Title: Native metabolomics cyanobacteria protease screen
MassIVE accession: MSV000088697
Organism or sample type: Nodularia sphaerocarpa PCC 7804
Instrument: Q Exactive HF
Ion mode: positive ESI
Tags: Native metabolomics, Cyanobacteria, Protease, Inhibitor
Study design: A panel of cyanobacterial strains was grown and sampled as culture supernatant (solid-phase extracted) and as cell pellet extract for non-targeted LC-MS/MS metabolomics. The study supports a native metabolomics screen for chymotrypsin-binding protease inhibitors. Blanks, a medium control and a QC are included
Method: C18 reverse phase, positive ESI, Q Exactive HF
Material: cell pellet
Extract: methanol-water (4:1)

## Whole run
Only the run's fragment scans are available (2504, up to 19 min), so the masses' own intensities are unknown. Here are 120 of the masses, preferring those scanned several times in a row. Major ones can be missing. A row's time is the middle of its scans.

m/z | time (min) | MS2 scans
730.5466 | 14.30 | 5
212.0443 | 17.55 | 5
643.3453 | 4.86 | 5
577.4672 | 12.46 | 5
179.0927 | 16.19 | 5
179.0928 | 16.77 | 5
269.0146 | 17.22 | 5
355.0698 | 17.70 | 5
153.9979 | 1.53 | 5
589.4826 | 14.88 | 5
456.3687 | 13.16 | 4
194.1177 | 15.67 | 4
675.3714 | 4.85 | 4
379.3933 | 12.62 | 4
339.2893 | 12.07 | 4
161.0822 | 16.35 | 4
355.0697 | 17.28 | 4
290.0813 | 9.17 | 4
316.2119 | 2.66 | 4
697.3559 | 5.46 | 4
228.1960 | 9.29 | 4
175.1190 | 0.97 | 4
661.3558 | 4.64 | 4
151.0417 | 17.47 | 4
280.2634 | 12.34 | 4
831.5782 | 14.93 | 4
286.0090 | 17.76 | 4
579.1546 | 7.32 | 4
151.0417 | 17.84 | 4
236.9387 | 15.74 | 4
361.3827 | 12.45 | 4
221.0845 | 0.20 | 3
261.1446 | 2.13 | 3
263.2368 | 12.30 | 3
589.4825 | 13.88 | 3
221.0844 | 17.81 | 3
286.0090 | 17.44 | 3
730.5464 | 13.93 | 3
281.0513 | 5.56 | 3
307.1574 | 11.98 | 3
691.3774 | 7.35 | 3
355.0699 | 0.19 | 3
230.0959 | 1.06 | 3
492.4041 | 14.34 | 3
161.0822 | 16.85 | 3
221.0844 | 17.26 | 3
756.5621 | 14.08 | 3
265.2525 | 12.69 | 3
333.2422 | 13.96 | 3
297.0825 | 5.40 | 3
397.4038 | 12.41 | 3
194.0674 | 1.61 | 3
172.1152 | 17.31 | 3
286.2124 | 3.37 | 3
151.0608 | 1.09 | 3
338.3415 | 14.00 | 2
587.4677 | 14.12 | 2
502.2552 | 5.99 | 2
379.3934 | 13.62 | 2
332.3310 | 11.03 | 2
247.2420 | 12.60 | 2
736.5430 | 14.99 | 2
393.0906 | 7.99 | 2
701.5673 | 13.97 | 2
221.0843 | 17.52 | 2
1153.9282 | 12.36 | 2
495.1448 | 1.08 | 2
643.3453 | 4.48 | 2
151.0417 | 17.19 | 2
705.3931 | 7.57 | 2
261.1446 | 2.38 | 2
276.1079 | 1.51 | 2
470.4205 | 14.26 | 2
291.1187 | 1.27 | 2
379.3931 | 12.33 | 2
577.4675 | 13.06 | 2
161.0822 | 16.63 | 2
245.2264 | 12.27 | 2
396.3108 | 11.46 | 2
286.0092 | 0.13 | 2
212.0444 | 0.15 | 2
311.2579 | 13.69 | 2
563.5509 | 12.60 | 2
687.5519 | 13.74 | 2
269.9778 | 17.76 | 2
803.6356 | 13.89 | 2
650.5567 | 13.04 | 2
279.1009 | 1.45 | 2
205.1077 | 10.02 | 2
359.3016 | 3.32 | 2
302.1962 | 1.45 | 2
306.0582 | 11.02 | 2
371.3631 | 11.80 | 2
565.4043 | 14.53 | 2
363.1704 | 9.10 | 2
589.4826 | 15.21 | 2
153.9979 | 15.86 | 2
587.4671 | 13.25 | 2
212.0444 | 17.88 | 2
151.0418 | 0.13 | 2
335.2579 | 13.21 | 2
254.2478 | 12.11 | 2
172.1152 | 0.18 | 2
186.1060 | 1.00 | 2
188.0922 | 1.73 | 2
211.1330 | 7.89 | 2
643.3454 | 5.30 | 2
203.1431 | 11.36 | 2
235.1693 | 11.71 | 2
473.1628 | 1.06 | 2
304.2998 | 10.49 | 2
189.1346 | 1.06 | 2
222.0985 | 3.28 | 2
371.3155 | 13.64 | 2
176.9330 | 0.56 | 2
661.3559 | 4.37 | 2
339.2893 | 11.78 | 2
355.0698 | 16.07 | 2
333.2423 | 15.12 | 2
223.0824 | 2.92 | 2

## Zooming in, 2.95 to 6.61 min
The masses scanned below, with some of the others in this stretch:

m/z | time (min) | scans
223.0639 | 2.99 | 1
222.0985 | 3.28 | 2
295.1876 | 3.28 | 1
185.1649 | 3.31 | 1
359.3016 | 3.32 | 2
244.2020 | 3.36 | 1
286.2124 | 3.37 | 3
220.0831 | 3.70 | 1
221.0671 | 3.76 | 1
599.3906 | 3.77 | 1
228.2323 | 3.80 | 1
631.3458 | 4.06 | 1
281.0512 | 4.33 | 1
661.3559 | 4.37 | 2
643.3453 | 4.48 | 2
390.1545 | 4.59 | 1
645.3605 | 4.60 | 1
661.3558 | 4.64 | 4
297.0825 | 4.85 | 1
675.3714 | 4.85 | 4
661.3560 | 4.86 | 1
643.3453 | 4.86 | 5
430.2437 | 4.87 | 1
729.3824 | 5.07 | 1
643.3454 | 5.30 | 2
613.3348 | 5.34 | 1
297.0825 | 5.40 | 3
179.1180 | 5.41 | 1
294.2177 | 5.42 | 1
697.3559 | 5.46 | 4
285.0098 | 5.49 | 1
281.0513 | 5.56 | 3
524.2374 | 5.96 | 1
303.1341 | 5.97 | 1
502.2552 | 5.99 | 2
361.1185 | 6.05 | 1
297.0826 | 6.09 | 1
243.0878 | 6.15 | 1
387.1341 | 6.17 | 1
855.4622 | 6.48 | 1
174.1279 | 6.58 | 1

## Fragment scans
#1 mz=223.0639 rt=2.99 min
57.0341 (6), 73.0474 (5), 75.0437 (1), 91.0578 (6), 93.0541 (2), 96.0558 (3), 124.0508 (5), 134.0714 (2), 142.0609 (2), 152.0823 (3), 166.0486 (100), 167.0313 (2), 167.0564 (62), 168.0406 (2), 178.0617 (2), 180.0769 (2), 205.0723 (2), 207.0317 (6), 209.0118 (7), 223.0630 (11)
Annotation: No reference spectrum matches. Formula: undetermined. Low-mass fragments fit 57.0341 C3H5O+.

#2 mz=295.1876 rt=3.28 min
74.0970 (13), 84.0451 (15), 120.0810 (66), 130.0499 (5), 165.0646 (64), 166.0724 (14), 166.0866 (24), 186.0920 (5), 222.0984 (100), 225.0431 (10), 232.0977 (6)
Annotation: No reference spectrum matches. Formula: undetermined. Low-mass fragments fit 166.0724 C6H8N5O+, 120.0810 C8H10N+, 84.0451 C4H6NO+, 74.0970 C4H12N+. Commonly read as 120.0810 (phenylalanine immonium), though other structures fit.

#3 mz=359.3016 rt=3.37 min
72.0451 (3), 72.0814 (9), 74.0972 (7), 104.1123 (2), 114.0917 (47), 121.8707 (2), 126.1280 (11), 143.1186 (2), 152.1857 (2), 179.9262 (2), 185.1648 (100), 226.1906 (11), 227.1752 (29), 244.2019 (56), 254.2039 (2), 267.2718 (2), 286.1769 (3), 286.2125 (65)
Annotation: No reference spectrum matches. Ranked ion formulas (unconfirmed): C18H39N4O3+, score 0.55. If right, neutral C18H38N4O3, [M+H]+. Assuming C18H39N4O3+: assigned ions: 286.2125 C14H28N3O3+, 244.2019 C12H26N3O2+, 227.1752 C12H23N2O2+, 185.1648 C10H21N2O+, 126.1280 C8H16N+, 114.0917 C6H12NO+, 74.0972 C4H12N+, 72.0814 C4H10N+.

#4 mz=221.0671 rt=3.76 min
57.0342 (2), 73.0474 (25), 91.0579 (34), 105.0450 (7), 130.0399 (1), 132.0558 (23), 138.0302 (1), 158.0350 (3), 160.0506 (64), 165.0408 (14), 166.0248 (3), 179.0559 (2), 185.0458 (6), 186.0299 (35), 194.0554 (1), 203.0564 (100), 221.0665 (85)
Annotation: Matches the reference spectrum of 6-propionylpteridine-2,4(1H,3H)-dione. Formula C9H8N4O3, ion [M+H]+, structure CCC(=O)c1cnc2[nH]c(=O)[nH]c(=O)c2n1.
Fragment ions: 57.0342 C3H5O+; 105.0450 C6H5N2+; 130.0399 C7H4N3+ (loss of C2H5NO3); 132.0558 C7H6N3+ (loss of C2H3NO3); 138.0302 C5H4N3O2+ (loss of C4H5NO); 160.0506 C8H6N3O+ (loss of CH3NO2); 165.0408 C6H5N4O2+ (*c1cnc2[nH]c(=O)[nH]c(=O)c2n1); 166.0248 C6H4N3O3+ (loss of C3H5N); 179.0559 C7H7N4O2+ (loss of C2H2O); 185.0458 C9H5N4O+ (loss of 2 H2O); 203.0564 C9H7N4O2+ (loss of H2O); 221.0665 precursor

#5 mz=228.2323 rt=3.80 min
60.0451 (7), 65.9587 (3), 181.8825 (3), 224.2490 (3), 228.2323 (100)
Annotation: Likely formula C14H29NO ([M+H]+, ion C14H30NO+).

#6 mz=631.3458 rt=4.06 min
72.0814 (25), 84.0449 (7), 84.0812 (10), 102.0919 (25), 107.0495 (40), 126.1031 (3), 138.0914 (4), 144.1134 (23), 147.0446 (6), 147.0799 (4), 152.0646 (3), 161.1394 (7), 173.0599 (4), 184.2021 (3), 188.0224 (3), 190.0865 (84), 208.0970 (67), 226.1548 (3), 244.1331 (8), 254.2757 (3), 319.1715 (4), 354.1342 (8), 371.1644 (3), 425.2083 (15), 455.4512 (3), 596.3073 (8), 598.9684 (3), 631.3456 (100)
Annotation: Best ion formula, uncertain: C31H47N6O8+. This spectrum alone may not be enough to confirm it. (p = 0.64).
Fragment ions: 72.0814 C4H10N+; 84.0449 C4H6NO+; 84.0812 C5H10N+; 102.0919 C5H12NO+; 107.0495 C7H7O+; 138.0914 C8H12NO+; 144.1134 C6H14N3O+; 147.0446 C9H7O2+; 161.1394 C6H17N4O+; 173.0599 C11H9O2+; 190.0865 C11H12NO2+; 208.0970 C11H14NO3+; 226.1548 C11H20N3O2+; 244.1331 C15H18NO2+; 354.1342 C20H20NO5+; 425.2083 C24H29N2O5+; 631.3456 precursor

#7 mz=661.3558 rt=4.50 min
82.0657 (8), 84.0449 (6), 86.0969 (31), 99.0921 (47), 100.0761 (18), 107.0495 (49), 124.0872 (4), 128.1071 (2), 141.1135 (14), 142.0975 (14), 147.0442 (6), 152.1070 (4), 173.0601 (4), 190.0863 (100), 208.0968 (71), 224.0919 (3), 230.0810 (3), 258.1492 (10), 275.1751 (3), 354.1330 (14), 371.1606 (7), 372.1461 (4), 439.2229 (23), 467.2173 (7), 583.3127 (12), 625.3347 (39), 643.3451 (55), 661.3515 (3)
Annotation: Likely formula C32H48N6O9 ([M+H]+, ion C32H49N6O9+). (p = 0.78).
Fragment ions: 82.0657 C5H8N+; 84.0449 C4H6NO+; 86.0969 C5H12N+; 99.0921 C5H11N2+; 100.0761 C5H10NO+; 107.0495 C7H7O+; 124.0872 C6H10N3+; 141.1135 C6H13N4+; 142.0975 C6H12N3O+; 147.0442 C9H7O2+; 152.1070 C9H14NO+; 173.0601 C11H9O2+; 190.0863 C11H12NO2+; 208.0968 C11H14NO3+; 258.1492 C16H20NO2+; 371.1606 C20H23N2O5+; 439.2229 C25H31N2O5+; 583.3127 C31H43N4O7+ (loss of CH6N2O2); 625.3347 C32H45N6O7+ (loss of 2 H2O); 643.3451 C32H47N6O8+ (loss of H2O); 661.3515 precursor

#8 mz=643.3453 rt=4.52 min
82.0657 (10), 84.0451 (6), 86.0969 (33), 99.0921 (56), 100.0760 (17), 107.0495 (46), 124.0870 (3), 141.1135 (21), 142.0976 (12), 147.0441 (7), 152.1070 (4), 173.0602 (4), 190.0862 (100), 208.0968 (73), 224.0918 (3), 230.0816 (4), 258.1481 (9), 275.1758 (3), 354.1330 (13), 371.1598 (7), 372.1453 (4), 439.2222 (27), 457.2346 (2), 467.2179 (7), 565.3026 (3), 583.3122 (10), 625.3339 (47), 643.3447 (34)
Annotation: Likely formula C32H46N6O8 ([M+H]+, ion C32H47N6O8+). (p = 0.92).
Fragment ions: 82.0657 C5H8N+; 84.0451 C4H6NO+; 86.0969 C5H12N+; 99.0921 C5H11N2+; 100.0760 C5H10NO+; 107.0495 C7H7O+; 141.1135 C6H13N4+; 142.0976 C6H12N3O+; 147.0441 C9H7O2+; 190.0862 C11H12NO2+; 208.0968 C11H14NO3+; 354.1330 C18H18N4O4+•; 467.2179 C26H31N2O6+; 643.3447 precursor

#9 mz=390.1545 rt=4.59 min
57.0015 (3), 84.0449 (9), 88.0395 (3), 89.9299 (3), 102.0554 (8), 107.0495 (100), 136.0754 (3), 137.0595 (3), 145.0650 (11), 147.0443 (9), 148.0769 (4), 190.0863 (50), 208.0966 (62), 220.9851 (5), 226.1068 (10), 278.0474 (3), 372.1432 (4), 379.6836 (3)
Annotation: Likely formula C20H23NO7 ([M+H]+, ion C20H24NO7+). (p = 0.94).
Fragment ions: 84.0449 C4H6NO+; 102.0554 C4H8NO2+; 107.0495 C7H7O+; 145.0650 C10H9O+; 147.0443 C9H7O2+; 148.0769 C9H10NO+; 190.0863 C11H12NO2+; 208.0966 C11H14NO3+

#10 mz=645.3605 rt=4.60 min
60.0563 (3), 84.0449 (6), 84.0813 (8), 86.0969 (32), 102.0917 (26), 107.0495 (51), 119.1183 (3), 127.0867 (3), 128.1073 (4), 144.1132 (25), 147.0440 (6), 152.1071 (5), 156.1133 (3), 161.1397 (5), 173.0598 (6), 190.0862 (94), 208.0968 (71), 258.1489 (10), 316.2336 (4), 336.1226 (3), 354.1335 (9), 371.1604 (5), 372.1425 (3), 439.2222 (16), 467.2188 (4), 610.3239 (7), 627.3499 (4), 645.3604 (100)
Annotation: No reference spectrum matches. Ranked ion formulas (unconfirmed): C32H49N6O8+, score 0.23. Low-mass fragments fit 161.1397 C6H17N4O+, 152.1071 C9H14NO+, 144.1132 C6H14N3O+, 107.0495 C7H7O+, 102.0917 C5H12NO+, 86.0969 C5H12N+, 84.0813 C5H10N+, 84.0449 C4H6NO+. Commonly read as 86.0969 (leucine or isoleucine immonium), though other structures fit.

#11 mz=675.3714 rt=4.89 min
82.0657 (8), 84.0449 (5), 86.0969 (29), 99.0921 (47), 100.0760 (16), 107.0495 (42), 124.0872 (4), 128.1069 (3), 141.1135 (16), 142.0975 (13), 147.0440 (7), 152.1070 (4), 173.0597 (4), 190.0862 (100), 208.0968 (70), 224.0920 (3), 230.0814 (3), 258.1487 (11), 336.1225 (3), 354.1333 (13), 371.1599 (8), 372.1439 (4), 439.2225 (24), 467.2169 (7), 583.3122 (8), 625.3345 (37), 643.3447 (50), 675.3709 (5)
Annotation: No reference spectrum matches. Formula: undetermined. Low-mass fragments fit 142.0975 C6H12N3O+, 141.1135 C6H13N4+, 107.0495 C7H7O+, 100.0760 C5H10NO+, 99.0921 C5H11N2+, 86.0969 C5H12N+, 82.0657 C5H8N+. Commonly read as 86.0969 (leucine or isoleucine immonium), though other structures fit.

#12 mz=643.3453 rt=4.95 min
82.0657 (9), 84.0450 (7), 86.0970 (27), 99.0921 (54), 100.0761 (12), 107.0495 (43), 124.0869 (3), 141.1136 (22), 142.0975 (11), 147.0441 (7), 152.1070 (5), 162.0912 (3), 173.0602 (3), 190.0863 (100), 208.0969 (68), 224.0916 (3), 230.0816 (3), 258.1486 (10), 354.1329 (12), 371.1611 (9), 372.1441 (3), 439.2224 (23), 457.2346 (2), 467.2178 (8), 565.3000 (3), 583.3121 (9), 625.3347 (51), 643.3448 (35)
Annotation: Likely formula C32H46N6O8 ([M+H]+, ion C32H47N6O8+). (p = 0.92).
Fragment ions: 82.0657 C5H8N+; 84.0450 C4H6NO+; 86.0970 C5H12N+; 99.0921 C5H11N2+; 100.0761 C5H10NO+; 107.0495 C7H7O+; 141.1136 C6H13N4+; 142.0975 C6H12N3O+; 147.0441 C9H7O2+; 152.1070 C9H14NO+; 190.0863 C11H12NO2+; 208.0969 C11H14NO3+; 371.1611 C20H23N2O5+; 625.3347 C32H45N6O7+ (loss of H2O); 643.3448 precursor

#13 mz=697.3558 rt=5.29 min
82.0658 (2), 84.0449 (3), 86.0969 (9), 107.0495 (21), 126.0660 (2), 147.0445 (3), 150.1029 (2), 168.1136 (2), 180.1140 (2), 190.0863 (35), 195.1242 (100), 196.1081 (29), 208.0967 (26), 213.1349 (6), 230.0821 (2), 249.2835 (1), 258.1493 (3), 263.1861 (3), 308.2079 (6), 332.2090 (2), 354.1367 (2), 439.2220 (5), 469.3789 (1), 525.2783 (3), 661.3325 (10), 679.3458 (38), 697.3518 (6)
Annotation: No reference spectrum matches. Formula: undetermined. Losses from the precursor: H2O to 679.3458. Low-mass fragments fit 107.0495 C7H7O+, 86.0969 C5H12N+.

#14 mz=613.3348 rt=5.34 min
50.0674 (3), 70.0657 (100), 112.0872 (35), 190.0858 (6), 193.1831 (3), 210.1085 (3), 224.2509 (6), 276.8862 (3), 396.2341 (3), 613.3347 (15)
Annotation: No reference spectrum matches. Formula: undetermined. Low-mass fragments fit 112.0872 C5H10N3+, 70.0657 C4H8N+. Commonly read as 70.0657 (proline immonium), though other structures fit.

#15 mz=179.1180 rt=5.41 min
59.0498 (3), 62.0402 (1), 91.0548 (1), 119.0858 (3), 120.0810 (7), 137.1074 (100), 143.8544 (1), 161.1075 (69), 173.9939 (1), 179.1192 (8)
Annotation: Ion formula C10H15N2O+; adduct and structure open. (p = 1.00).
Fragment ions: 120.0810 C8H10N+ (loss of C2H5NO); 137.1074 C8H13N2+ (loss of C2H2O); 161.1075 C10H13N2+ (loss of H2O); 179.1192 precursor

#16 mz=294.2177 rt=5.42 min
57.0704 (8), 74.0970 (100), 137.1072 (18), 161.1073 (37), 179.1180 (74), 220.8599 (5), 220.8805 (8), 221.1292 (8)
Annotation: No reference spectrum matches. Ranked ion formulas (unconfirmed): C16H28N3O2+, score 0.82. If right, neutral C16H27N3O2, [M+H]+. Assuming C16H28N3O2+: assigned ions: 221.1292 C12H17N2O2+, 179.1180 C10H15N2O+, 161.1073 C10H13N2+, 137.1072 C8H13N2+, 74.0970 C4H12N+, 57.0704 C4H9+.

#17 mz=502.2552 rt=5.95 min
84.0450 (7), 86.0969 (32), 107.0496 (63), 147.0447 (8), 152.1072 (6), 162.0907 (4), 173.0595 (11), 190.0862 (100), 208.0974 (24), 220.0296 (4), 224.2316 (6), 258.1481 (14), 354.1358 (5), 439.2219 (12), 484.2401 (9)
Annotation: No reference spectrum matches. Formula: undetermined. Low-mass fragments fit 152.1072 C9H14NO+, 107.0496 C7H7O+, 86.0969 C5H12N+, 84.0450 C4H6NO+. Commonly read as 86.0969 (leucine or isoleucine immonium), though other structures fit.

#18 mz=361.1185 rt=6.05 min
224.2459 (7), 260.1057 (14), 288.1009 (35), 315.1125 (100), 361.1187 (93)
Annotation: Likely formula C21H16N2O4 ([M+H]+, ion C21H17N2O4+).

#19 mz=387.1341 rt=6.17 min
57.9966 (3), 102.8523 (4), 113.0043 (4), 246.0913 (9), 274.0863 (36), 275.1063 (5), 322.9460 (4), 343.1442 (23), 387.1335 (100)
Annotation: Ion formula C23H19N2O4+; adduct and structure open. (p = 0.99).
Fragment ions: 246.0913 C17H12NO+; 274.0863 C18H12NO2+; 343.1442 C22H19N2O2+ (loss of CO2); 387.1335 precursor

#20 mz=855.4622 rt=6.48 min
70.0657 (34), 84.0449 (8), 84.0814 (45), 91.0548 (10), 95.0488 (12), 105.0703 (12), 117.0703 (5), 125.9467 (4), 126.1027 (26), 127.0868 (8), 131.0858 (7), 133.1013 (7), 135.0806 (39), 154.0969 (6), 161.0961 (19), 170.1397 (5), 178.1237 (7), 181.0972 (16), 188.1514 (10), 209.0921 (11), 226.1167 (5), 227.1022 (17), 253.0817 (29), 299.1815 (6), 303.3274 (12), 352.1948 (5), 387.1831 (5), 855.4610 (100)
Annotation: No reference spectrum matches. Formula: undetermined. Low-mass fragments fit 161.0961 C11H13O+, 135.0806 C9H11O+, 133.1013 C10H13+, 131.0858 C10H11+, 127.0868 C6H11N2O+, 126.1027 C6H12N3+, 117.0703 C9H9+, 105.0703 C8H9+, 91.0548 C7H7+, 84.0814 C5H10N+, 84.0449 C4H6NO+, 70.0657 C4H8N+. Commonly read as 91.0548 (benzyl or tropylium), 84.0814 (lysine or pipecolate immonium), 84.0449 (glutamate or glutamine fragment), though other structures fit.

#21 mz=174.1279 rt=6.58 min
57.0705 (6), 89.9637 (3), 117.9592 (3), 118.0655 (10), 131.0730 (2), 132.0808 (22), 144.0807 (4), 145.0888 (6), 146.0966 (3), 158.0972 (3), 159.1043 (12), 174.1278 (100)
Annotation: Putatively 2,2,4-Trimethyl-1,2-dihydroquinoline (C12H15N, [M+H]+): CC1=CC(C)(C)Nc2ccccc21.
Fragment ions: 118.0655 C8H8N+ (loss of C4H8); 132.0808 C9H10N+ (loss of C3H6); 144.0807 C10H10N+ (loss of C2H6); 145.0888 C10H11N+•; 158.0972 C11H12N+ (loss of CH4); 159.1043 C11H13N+•; 174.1278 precursor

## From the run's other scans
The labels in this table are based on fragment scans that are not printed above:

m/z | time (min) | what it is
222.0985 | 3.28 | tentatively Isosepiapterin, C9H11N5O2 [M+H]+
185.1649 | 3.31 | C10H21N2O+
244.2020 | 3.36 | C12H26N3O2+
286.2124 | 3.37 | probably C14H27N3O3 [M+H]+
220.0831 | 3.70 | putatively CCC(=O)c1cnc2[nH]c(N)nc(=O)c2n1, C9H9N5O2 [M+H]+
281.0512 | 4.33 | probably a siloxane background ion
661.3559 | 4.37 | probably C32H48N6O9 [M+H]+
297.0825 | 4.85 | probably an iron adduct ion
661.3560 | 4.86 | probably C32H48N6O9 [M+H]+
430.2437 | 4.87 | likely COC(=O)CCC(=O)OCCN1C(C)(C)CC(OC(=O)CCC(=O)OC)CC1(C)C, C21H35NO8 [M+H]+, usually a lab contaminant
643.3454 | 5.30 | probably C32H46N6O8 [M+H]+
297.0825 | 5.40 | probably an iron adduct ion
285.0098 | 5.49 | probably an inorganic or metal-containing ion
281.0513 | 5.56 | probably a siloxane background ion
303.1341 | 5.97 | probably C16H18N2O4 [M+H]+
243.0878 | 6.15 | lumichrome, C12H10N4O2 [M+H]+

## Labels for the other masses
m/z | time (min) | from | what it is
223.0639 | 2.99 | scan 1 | no label
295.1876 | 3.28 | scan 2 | no label
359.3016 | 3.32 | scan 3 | no label
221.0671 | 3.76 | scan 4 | putatively 6-propionylpteridine-2,4(1H,3H)-dione, C9H8N4O3 [M+H]+
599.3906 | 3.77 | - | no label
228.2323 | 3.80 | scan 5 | probably C14H29NO [M+H]+
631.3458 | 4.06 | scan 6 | tentatively C31H47N6O8+
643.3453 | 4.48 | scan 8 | probably C32H46N6O8 [M+H]+
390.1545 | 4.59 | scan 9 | probably C20H23NO7 [M+H]+
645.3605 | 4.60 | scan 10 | no label
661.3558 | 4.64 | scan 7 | probably C32H48N6O9 [M+H]+
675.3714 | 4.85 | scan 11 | no label
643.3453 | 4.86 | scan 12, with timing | probably [M+H-H2O]+ of the molecule that gives 661.3560 (C32H48N6O9)
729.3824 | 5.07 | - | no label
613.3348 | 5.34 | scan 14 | no label
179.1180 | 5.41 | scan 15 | C10H15N2O+
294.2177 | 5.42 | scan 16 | no label
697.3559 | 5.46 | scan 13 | no label
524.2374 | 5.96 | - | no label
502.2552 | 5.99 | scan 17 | no label
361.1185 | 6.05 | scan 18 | probably C21H16N2O4 [M+H]+
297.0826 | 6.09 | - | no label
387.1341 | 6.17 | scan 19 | C23H19N2O4+
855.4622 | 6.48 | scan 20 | no label
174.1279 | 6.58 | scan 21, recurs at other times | putatively 2,2,4-Trimethyl-1,2-dihydroquinoline, C12H15N [M+H]+, usually a lab contaminant (perhaps background, or a peak's tail)

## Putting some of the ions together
- At 4.86 min, 2 masses probably come from one molecule, C32H48N6O9: 661.3560 [M+H]+ and 643.3453 [M+H-H2O]+.